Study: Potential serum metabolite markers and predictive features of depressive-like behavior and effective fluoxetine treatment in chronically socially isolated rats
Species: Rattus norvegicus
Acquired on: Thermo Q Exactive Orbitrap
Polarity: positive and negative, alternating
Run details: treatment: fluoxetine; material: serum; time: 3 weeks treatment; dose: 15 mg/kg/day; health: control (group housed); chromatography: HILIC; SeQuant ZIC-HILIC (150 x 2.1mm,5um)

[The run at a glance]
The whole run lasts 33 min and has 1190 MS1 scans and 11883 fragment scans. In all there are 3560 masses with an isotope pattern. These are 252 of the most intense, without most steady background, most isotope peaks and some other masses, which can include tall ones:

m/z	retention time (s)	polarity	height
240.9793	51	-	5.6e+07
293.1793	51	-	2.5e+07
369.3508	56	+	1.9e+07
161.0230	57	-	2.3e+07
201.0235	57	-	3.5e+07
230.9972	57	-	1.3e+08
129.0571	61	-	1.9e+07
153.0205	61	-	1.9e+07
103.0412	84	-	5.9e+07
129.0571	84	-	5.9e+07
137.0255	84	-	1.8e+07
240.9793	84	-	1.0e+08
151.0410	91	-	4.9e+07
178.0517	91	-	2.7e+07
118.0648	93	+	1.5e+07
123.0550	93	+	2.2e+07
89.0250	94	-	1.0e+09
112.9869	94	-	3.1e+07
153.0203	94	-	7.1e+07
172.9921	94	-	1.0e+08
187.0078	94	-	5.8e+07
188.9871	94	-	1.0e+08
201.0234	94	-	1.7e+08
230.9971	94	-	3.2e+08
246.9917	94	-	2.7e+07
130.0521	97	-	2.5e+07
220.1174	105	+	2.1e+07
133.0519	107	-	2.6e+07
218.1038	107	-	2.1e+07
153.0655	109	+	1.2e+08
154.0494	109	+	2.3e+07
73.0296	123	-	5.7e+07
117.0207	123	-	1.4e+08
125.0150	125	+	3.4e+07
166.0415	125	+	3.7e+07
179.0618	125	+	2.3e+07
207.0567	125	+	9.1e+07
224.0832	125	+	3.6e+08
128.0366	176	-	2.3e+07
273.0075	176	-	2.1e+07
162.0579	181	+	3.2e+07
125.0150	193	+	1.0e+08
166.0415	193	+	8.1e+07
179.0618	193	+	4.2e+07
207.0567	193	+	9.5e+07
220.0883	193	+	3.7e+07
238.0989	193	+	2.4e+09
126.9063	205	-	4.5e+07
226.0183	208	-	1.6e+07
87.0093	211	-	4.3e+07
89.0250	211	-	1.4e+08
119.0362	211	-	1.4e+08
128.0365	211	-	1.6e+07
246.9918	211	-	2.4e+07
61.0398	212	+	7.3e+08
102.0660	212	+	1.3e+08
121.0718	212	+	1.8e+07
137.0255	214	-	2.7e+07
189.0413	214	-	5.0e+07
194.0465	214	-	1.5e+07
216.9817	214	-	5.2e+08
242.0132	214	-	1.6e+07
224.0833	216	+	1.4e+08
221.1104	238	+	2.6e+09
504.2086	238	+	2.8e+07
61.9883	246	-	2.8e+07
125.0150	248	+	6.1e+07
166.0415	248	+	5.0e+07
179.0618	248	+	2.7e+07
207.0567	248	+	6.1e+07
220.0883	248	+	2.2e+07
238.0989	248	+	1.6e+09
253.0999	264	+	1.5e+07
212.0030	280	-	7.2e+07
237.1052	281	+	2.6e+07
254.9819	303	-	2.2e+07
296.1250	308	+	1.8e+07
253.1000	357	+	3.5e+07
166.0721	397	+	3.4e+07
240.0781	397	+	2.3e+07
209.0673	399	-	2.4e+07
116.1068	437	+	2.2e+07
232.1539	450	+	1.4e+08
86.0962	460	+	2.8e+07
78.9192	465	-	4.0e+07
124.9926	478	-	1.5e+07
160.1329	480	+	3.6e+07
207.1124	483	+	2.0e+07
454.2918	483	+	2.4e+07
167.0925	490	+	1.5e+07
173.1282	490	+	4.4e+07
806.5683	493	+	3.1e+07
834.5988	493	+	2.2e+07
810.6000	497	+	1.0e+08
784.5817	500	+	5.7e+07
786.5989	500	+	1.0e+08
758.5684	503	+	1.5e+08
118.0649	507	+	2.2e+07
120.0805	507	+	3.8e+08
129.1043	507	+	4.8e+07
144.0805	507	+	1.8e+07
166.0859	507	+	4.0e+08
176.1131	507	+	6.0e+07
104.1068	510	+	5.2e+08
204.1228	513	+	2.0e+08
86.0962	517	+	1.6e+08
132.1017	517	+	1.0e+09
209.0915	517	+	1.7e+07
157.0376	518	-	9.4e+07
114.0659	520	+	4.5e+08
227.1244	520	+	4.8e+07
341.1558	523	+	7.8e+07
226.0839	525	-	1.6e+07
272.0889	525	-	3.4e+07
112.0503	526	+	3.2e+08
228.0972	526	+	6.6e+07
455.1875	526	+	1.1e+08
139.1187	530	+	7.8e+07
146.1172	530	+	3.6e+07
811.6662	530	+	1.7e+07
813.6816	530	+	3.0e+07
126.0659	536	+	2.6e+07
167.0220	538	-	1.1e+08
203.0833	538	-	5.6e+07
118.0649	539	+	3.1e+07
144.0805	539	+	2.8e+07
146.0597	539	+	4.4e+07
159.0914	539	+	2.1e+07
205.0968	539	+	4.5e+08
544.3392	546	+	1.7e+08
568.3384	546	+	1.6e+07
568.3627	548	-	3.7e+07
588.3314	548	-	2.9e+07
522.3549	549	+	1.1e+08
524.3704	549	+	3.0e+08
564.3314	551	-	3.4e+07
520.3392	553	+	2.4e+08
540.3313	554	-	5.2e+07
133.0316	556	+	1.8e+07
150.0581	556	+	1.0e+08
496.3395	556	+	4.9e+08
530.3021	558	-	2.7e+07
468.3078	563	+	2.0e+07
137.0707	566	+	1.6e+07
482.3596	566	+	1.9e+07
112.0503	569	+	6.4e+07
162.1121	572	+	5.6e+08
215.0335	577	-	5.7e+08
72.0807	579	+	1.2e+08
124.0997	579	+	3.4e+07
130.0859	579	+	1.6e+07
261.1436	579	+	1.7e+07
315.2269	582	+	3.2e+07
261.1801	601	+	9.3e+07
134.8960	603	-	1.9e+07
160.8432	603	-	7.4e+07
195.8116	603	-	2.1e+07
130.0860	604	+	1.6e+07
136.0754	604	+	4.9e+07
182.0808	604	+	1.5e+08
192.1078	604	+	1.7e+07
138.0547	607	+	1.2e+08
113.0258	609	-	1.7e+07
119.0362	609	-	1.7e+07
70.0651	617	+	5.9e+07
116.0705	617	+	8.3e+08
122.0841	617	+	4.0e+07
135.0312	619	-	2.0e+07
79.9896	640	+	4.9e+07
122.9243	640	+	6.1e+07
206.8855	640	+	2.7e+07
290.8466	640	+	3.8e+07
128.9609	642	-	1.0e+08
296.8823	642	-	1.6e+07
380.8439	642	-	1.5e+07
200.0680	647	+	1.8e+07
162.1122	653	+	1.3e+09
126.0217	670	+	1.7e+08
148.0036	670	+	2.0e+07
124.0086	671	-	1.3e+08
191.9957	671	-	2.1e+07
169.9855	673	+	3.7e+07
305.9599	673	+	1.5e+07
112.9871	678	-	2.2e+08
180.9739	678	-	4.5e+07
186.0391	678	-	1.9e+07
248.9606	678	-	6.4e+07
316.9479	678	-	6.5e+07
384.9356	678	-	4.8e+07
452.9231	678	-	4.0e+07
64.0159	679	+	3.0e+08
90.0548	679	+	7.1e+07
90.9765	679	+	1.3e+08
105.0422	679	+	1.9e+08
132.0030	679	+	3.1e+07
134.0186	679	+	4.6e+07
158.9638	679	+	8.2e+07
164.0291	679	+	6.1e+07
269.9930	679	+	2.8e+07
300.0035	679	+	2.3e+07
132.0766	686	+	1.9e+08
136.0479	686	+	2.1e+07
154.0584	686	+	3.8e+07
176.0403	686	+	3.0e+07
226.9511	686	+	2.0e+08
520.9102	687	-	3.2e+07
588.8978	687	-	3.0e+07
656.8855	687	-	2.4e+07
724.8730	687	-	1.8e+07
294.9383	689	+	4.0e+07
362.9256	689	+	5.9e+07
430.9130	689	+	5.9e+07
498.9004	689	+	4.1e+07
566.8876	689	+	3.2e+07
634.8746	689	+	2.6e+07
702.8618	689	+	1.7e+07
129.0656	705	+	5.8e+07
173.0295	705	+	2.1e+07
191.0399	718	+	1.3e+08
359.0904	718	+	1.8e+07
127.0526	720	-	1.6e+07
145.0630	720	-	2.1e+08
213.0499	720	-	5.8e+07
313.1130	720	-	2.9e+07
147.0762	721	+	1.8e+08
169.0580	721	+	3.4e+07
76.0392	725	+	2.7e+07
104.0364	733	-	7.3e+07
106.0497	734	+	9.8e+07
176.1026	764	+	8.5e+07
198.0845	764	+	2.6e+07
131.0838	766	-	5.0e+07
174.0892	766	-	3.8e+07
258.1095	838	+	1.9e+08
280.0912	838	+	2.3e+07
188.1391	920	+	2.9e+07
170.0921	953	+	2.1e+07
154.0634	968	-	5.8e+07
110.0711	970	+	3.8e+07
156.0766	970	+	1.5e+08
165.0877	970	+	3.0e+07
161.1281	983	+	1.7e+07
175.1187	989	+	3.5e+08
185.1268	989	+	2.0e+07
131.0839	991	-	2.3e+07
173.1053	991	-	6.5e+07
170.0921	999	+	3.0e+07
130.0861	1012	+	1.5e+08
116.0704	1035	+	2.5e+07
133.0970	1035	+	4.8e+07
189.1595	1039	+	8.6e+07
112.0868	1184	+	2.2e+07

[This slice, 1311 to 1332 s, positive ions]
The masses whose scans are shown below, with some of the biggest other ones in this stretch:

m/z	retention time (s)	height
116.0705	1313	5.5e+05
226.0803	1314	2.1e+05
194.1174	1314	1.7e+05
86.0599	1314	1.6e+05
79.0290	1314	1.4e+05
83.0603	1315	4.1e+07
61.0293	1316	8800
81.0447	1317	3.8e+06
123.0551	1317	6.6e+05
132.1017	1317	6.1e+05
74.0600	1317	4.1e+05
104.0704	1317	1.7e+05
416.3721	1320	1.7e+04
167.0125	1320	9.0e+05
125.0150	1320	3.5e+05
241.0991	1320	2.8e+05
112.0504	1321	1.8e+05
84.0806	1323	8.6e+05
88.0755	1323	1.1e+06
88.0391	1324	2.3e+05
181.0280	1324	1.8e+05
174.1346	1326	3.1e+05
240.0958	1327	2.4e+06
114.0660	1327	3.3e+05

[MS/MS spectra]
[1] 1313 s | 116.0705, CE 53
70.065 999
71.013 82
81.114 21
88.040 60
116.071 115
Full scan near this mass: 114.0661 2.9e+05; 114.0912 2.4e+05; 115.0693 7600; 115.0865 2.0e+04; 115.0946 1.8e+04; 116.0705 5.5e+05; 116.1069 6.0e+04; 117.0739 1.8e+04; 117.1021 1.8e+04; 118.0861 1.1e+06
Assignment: Tentatively Proline, O=C(O)C1CCCN1 (C5H9NO2, [M+H]+). (p = 0.59).
Candidates for C5H9NO2 [M+H]+, with the chance of each:
Proline, O=C(O)C1CCCN1 0.59
other 0.41
Peak assignments:
m/z 116.071 C5H10NO2+ precursor
m/z 88.040 C3H6NO2+ loss of C2H4
m/z 71.013 C3H3O2+ loss of C2H7N
m/z 70.065 C4H8N+ loss of CH2O2

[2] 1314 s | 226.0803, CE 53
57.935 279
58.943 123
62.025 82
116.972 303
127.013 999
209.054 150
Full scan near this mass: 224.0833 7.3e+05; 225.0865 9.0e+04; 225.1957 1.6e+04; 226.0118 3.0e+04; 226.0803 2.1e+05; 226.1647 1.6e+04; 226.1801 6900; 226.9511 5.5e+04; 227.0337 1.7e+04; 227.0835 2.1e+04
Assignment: Ion formula C12H15ClNO+; adduct and structure open. What was isolated is the M+2 isotope of that ion.

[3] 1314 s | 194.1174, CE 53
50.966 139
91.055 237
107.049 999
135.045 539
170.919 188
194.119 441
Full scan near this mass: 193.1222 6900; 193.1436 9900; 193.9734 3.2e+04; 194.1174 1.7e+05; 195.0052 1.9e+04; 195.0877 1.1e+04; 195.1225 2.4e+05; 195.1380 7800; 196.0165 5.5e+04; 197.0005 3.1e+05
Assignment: Neutral losses: C3H9N to 135.045.

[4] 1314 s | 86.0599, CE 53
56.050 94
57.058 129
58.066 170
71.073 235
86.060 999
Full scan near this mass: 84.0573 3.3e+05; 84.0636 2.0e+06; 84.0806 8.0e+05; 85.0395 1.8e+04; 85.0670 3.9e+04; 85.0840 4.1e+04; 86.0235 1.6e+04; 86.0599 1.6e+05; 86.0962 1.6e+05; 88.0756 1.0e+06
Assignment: C4H8NO+; most likely C4H7NO as [M+H]+. No structure assigned. (p = 0.87) The spectrum may be mixed.
Candidates for C4H7NO [M+H]+, with the chance of each:
2-Pyrrolidinone, OC1=NCCC1 0.13
1-(aziridin-1-yl)ethanone, CC(=O)N1CC1 0.04
other 0.83
Peak assignments:
m/z 86.060 C4H8NO+ precursor
m/z 58.066 C3H8N+ loss of CO
m/z 56.050 C3H6N+ loss of CH2O

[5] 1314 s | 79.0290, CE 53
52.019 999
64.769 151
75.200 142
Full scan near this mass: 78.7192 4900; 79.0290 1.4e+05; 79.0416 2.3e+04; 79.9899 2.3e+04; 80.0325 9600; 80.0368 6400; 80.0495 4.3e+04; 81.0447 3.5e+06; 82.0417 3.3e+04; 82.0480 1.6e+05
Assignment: Ion formula C4H3N2+; adduct and structure open. A better scan would help confirm this. (p = 0.97).
Peak assignments:
m/z 52.019 C3H2N+ loss of HCN

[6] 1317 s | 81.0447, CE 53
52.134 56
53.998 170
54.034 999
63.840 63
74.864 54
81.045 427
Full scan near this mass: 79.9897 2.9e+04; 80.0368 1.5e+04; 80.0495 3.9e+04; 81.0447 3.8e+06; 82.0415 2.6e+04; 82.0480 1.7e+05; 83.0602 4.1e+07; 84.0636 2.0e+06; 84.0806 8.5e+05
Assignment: C4H5N2+; most likely C4H4N2 as [M+H]+. No structure assigned. (p = 0.88).
Candidates for C4H4N2 [M+H]+, with the chance of each:
Pyrimidine, c1cncnc1 0.29
Pyridazine, c1ccnnc1 0.07
Pyrazine, c1cnccn1 0.07
other 0.57
Peak assignments:
m/z 81.045 C4H5N2+ precursor
m/z 54.034 C3H4N+ loss of HCN

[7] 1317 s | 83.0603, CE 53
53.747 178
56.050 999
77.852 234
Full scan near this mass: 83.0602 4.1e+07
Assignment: C4H7N2+; most likely C4H6N2 as [M+H]+. No structure assigned. A better scan would help confirm this. (p = 0.90).
Candidates for C4H6N2 [M+H]+, with the chance of each:
Fomepizole, Cc1cn[nH]c1 0.34
4-methylimidazole, Cc1cnc[nH]1 0.06
other 0.60
Peak assignments:
m/z 56.050 C3H6N+ loss of HCN

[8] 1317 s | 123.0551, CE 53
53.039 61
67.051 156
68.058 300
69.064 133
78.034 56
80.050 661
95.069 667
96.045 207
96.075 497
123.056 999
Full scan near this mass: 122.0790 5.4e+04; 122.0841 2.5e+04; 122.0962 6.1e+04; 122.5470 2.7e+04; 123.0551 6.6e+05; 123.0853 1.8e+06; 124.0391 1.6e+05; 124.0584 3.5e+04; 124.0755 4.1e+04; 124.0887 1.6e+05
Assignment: Ion formula C6H7N2O+; adduct and structure open. The spectrum may be mixed.

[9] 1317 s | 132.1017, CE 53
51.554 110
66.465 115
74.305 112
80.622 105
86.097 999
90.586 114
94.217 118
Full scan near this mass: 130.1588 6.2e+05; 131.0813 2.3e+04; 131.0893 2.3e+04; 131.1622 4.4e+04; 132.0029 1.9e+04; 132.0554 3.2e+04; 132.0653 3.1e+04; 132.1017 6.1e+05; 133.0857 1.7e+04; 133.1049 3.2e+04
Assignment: C6H14NO2+; most likely C6H13NO2 as [M+H]+. No structure assigned. A better scan would help confirm this. (p = 0.72).
Candidates for C6H13NO2 [M+H]+, with the chance of each:
Isoleucine, CCC(C)C(N)C(=O)O 0.15
Leucine, CC(C)CC(N)C(=O)O 0.04
other 0.81
Peak assignments:
m/z 86.097 C5H12N+ loss of CH2O2

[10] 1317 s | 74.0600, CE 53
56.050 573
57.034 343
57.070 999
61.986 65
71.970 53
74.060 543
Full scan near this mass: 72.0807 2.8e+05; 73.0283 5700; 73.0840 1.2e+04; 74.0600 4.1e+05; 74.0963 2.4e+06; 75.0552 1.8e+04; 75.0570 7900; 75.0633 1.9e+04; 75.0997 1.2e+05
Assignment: Tentative composition C3H8NO+. The call may need more than this one scan. The spectrum may be mixed.

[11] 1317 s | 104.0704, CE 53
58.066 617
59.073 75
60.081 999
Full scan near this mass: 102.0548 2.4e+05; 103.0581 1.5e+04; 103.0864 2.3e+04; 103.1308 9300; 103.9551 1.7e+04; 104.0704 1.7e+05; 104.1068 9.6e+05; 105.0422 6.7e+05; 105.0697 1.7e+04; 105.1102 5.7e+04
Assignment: C4H10NO2+; most likely C4H9NO2 as [M+H]+. No structure assigned. (p = 0.74) The spectrum may be mixed.
Peak assignments:
m/z 60.081 C3H10N+ loss of CO2
m/z 58.066 C3H8N+ loss of CH2O2

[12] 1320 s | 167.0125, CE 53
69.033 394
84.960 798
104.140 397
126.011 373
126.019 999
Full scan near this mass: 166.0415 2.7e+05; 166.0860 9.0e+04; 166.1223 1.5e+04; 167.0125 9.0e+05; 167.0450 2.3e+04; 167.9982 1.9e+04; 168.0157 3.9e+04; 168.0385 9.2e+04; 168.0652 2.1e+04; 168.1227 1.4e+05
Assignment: Likely inorganic or metal-containing ion. A better scan would help confirm this. (p = 0.78)

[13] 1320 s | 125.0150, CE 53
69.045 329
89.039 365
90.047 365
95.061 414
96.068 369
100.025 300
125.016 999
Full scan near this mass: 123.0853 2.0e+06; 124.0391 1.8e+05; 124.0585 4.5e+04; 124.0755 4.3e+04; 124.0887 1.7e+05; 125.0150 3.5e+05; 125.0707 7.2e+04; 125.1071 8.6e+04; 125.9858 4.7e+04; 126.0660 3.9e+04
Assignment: Ion formula C7H6Cl+; adduct and structure open. A better scan would help confirm this.

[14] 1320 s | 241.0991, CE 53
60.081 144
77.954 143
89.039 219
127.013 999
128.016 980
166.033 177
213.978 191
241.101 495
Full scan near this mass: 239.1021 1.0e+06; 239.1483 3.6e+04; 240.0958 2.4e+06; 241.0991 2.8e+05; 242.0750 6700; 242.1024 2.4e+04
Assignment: No annotation.

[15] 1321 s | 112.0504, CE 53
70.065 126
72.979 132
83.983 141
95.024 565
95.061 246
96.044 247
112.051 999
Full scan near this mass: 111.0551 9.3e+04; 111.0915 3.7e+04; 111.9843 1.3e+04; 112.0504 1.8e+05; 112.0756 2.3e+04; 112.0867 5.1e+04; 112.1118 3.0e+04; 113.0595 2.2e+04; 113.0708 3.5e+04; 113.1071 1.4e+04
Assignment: C4H6N3O+; most likely C4H5N3O as [M+H]+. No structure assigned.

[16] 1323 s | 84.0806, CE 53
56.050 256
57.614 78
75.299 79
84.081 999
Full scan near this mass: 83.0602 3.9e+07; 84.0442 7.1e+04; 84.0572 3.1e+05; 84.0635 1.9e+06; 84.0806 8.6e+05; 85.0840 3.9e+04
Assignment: Ion formula C5H10N+; adduct and structure open. A better scan would help confirm this. (p = 0.98) The spectrum may be mixed.
Peak assignments:
m/z 84.081 C5H10N+ precursor
m/z 56.050 C3H6N+ loss of C2H4

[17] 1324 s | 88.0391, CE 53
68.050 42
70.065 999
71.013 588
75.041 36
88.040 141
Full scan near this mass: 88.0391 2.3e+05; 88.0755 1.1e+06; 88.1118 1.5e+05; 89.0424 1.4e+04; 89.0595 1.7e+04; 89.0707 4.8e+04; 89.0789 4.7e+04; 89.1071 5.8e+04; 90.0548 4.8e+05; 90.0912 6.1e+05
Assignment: Ion formula C3H6NO2+; adduct and structure open. The spectrum may be mixed.

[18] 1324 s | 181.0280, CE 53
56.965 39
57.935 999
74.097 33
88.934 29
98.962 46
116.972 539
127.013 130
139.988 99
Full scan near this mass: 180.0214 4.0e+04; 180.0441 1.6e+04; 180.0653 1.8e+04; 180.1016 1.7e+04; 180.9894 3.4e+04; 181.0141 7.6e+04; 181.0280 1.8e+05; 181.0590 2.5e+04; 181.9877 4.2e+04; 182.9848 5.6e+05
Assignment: Likely inorganic or metal-containing ion. (p = 0.80)

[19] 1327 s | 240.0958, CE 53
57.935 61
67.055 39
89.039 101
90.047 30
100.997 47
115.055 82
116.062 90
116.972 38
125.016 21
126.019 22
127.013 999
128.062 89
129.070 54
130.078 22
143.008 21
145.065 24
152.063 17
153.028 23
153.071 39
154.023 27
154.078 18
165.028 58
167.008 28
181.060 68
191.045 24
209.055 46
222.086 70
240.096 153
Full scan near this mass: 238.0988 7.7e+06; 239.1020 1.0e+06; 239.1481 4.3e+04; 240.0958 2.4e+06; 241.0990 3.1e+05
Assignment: Ion formula C13H17ClNO+; adduct and structure open. What was isolated is the M+2 isotope of that ion.

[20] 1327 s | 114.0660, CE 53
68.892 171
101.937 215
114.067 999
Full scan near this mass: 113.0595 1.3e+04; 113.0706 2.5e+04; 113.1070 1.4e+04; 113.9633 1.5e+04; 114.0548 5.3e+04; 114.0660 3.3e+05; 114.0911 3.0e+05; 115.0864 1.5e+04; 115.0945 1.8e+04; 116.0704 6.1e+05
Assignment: Ion formula C4H8N3O+; adduct and structure open. A better scan would help confirm this. The spectrum may be mixed.

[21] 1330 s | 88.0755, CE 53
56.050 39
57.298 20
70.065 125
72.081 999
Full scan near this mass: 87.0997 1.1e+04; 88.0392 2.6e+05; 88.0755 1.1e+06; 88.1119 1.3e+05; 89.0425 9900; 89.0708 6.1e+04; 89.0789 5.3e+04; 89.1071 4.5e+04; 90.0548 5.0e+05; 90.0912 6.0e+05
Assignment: C4H10NO+; most likely C4H9NO as [M+H]+. No structure assigned.

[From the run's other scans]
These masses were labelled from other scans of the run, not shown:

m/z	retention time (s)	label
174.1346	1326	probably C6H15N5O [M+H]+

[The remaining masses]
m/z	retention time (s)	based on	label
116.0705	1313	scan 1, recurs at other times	tentatively Proline, C5H9NO2 [M+H]+ (perhaps background, or a peak's tail)
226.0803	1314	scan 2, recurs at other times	perhaps an isotope peak of C12H15ClNO+ (perhaps background, or a peak's tail)
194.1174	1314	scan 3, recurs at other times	unassigned (perhaps background, or a peak's tail)
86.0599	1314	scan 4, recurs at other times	probably C4H7NO [M+H]+ (the spectrum may be mixed) (perhaps background, or a peak's tail)
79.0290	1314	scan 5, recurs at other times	probably C4H3N2+ (perhaps background, or a peak's tail)
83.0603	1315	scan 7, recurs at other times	probably C4H6N2 [M+H]+ (perhaps background, or a peak's tail)
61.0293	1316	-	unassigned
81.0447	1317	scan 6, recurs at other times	probably C4H4N2 [M+H]+ (perhaps background, or a peak's tail)
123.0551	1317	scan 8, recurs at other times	probably C6H7N2O+ (the spectrum may be mixed) (perhaps background, or a peak's tail)
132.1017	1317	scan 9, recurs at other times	probably C6H13NO2 [M+H]+ (perhaps background, or a peak's tail)
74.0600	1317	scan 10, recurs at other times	tentatively C3H8NO+ (the spectrum may be mixed) (perhaps background, or a peak's tail)
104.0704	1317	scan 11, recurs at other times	probably C4H9NO2 [M+H]+ (the spectrum may be mixed) (perhaps background, or a peak's tail)
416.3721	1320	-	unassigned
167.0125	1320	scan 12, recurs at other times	probably an inorganic or metal-containing ion (perhaps background, or a peak's tail)
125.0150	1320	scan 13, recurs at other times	probably C7H6Cl+ (perhaps background, or a peak's tail)
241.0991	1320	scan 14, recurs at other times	unassigned (perhaps background, or a peak's tail)
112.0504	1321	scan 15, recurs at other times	probably C4H5N3O [M+H]+ (perhaps background, or a peak's tail)
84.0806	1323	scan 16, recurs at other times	probably C5H10N+ (the spectrum may be mixed) (perhaps background, or a peak's tail)
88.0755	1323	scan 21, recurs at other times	probably C4H9NO [M+H]+ (perhaps background, or a peak's tail)
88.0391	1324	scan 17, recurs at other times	probably C3H6NO2+ (the spectrum may be mixed) (perhaps background, or a peak's tail)
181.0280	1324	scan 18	probably an inorganic or metal-containing ion
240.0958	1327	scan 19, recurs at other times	perhaps an isotope peak of C13H17ClNO+ (perhaps background, or a peak's tail)
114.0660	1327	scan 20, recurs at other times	probably C4H8N3O+ (the spectrum may be mixed) (perhaps background, or a peak's tail)